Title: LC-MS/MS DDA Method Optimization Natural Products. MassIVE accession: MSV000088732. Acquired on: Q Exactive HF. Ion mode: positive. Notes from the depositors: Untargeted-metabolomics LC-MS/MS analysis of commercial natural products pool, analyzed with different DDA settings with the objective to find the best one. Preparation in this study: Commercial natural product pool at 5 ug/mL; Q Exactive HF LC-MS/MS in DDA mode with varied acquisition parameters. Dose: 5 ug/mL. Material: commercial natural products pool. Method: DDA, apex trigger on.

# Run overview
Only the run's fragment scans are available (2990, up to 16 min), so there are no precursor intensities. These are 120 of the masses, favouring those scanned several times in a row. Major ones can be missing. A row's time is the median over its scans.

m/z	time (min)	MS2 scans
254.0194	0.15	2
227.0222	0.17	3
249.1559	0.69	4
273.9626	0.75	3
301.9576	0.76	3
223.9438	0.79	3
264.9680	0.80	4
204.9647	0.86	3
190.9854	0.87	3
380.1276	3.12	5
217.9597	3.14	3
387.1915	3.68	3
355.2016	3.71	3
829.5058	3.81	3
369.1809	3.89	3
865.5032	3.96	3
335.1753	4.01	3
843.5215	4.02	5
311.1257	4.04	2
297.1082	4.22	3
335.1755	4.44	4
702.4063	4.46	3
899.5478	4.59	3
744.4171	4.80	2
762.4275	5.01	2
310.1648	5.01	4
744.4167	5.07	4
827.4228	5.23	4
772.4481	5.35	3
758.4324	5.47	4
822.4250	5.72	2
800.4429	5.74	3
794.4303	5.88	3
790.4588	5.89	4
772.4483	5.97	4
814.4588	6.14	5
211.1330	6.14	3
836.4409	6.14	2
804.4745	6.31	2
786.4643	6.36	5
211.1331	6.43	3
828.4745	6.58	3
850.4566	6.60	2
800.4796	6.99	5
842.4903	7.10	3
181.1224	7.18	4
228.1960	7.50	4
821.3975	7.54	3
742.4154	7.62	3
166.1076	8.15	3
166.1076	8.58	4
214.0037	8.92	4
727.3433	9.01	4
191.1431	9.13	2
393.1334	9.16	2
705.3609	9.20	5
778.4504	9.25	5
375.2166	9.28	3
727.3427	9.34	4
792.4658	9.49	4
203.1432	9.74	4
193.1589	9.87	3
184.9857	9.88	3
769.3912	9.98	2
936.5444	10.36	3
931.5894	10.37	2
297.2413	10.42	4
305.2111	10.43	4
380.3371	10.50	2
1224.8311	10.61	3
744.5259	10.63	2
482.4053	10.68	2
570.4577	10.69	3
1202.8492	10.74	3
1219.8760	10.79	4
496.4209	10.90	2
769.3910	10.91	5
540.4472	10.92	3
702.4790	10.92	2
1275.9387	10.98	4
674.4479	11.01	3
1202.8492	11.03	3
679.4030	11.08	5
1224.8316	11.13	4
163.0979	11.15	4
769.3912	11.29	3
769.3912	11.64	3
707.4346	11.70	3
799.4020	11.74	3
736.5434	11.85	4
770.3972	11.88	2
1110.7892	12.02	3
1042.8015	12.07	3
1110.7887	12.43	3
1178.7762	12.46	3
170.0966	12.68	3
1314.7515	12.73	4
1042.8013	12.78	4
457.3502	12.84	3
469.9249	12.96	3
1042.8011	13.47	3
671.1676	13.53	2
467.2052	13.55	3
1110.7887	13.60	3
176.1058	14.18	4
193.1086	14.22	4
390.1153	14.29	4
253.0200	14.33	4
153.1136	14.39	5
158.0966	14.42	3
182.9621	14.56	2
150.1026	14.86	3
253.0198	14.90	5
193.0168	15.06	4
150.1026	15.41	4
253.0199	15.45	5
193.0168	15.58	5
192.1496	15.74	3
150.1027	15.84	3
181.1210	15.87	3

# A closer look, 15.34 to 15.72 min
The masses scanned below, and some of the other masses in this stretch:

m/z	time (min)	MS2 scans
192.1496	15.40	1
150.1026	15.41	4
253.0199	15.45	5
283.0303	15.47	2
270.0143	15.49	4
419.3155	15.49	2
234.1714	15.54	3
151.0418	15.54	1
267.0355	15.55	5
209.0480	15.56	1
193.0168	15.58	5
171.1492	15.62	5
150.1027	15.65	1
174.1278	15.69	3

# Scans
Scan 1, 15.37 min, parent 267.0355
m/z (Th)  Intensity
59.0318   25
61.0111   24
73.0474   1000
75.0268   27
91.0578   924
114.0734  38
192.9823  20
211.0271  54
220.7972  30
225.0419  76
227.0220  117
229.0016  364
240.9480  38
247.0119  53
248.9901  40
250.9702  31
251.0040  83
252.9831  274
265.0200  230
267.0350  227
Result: Likely metal adduct ion. A better scan would help confirm this.

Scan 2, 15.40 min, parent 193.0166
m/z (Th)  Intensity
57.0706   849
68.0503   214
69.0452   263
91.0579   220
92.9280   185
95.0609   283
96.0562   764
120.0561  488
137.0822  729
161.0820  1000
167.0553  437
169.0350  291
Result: No annotation.

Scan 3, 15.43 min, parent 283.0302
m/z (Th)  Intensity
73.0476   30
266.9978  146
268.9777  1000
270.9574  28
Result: Likely inorganic or metal-containing ion.

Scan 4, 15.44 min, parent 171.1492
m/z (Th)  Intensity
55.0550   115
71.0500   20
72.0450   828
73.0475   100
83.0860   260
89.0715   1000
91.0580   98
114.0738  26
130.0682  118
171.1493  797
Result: C9H19N2O+; most likely C9H18N2O as [M+H]+. No structure assigned.
Ranked candidates for C9H18N2O [M+H]+:
3-Cyclohexyl-1,1-dimethylurea, CN(C)C(=O)NC1CCCCC1: 15%
none of these: 85%
Peak formulas, by exact mass:
55.0550 = C4H7+
72.0450 = C3H6NO+ (loss of C6H13N)
83.0860 = C6H11+ (loss of C3H8N2O)
89.0715 = C3H9N2O+ (loss of C6H10)
171.1493 = precursor

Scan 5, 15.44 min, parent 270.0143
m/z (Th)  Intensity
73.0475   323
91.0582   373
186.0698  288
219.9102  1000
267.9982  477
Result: Likely siloxane background ion. A better scan would help confirm this.

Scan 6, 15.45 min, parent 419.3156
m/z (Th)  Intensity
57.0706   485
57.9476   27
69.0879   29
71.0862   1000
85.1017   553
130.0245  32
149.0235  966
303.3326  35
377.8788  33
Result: C26H43O4+; most likely C26H42O4 as [M+H]+. No structure assigned.
Peak formulas, by exact mass:
57.0706 = C4H9+
71.0862 = C5H11+
85.1017 = C6H13+
149.0235 = C8H5O3+

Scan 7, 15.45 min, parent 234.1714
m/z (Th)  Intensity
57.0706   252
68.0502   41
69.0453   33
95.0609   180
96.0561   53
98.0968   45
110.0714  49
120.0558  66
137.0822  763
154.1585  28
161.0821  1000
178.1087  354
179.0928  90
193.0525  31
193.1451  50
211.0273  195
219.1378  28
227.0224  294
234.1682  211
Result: C12H20N5+; most likely C12H19N5 as [M+H]+. No structure assigned.
Peak formulas, by exact mass:
57.0706 = C4H9+
68.0502 = C4H6N+
95.0609 = C5H7N2+
96.0561 = C4H6N3+
98.0968 = C6H12N+
110.0714 = C5H8N3+
120.0558 = C6H6N3+
137.0822 = C6H9N4+ (loss of C6H11N)
161.0821 = C8H9N4+ (loss of C4H11N)
178.1087 = C8H12N5+ (loss of C4H8)
193.1451 = C10H17N4+ (loss of C2H3N)

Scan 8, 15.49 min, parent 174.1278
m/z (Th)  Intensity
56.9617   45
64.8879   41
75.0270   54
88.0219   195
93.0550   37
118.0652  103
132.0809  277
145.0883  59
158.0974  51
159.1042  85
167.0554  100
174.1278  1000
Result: [M+H]+ of C12H15N, probably 2,2,4-Trimethyl-1,2-dihydroquinoline, CC1=CC(C)(C)Nc2ccccc21.
Ranked candidates for C12H15N [M+H]+:
2,2,4-Trimethyl-1,2-dihydroquinoline, CC1=CC(C)(C)Nc2ccccc21: 74%
none of these: 26%
Peak formulas, by exact mass:
118.0652 = C8H8N+ (loss of C4H8)
132.0809 = C9H10N+ (loss of C3H6)
145.0883 = C10H11N+•
158.0974 = C11H12N+ (loss of CH4)
159.1042 = C11H13N+•
174.1278 = precursor

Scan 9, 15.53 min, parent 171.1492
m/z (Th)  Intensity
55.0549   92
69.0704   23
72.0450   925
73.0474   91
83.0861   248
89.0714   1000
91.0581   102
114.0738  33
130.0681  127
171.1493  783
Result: C9H19N2O+; most likely C9H18N2O as [M+H]+. No structure assigned.
Ranked candidates for C9H18N2O [M+H]+:
3-Cyclohexyl-1,1-dimethylurea, CN(C)C(=O)NC1CCCCC1: 15%
none of these: 85%
Peak formulas, by exact mass:
55.0549 = C4H7+
72.0450 = C3H6NO+ (loss of C6H13N)
83.0861 = C6H11+ (loss of C3H8N2O)
89.0714 = C3H9N2O+ (loss of C6H10)
171.1493 = precursor

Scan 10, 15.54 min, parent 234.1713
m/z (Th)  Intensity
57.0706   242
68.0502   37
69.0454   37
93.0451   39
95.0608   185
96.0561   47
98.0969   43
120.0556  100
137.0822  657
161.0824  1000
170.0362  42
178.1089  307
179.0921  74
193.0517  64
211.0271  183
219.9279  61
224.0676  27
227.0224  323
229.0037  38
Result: C12H20N5+; most likely C12H19N5 as [M+H]+. No structure assigned.
Peak formulas, by exact mass:
57.0706 = C4H9+
95.0608 = C5H7N2+
96.0561 = C4H6N3+
98.0969 = C6H12N+
120.0556 = C6H6N3+
137.0822 = C6H9N4+ (loss of C6H11N)
161.0824 = C8H9N4+ (loss of C4H11N)
178.1089 = C8H12N5+ (loss of C4H8)

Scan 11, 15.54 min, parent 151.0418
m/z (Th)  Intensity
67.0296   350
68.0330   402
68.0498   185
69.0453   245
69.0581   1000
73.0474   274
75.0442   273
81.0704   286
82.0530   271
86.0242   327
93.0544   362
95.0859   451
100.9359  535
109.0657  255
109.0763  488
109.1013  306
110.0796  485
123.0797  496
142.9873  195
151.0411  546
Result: By mass alone: 93.0544 C3H9O3+, 75.0442 C3H7O2+.

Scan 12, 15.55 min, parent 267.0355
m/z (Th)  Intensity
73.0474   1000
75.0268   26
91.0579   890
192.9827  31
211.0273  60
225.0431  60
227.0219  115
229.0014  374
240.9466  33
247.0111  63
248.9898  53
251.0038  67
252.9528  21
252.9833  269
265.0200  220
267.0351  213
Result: Likely inorganic or metal-containing ion. A better scan would help confirm this.

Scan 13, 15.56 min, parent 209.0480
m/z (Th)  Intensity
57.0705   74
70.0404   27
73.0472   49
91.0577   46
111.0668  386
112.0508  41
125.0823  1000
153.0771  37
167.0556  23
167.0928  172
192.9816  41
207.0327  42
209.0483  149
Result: By mass alone: 111.0668 C4H7N4+.

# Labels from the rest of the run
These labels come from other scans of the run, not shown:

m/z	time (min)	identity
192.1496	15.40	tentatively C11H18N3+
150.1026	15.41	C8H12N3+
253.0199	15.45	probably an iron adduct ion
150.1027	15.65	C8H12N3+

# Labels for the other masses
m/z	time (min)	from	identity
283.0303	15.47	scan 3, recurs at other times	probably an inorganic or metal-containing ion (perhaps background, or a peak's tail)
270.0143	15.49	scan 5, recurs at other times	probably a siloxane background ion (perhaps background, or a peak's tail)
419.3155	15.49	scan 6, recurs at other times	probably C26H42O4 [M+H]+ (perhaps background, or a peak's tail)
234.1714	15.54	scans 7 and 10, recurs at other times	probably C12H19N5 [M+H]+ (perhaps background, or a peak's tail)
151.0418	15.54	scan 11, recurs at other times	no label (perhaps background, or a peak's tail)
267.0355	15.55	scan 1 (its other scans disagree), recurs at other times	probably a metal adduct ion (perhaps background, or a peak's tail)
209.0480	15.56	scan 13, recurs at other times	no label (perhaps background, or a peak's tail)
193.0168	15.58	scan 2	no label
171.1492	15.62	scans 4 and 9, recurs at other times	probably C9H18N2O [M+H]+ (perhaps background, or a peak's tail)
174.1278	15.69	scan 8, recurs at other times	likely 2,2,4-Trimethyl-1,2-dihydroquinoline, C12H15N [M+H]+, usually a lab contaminant (perhaps background, or a peak's tail)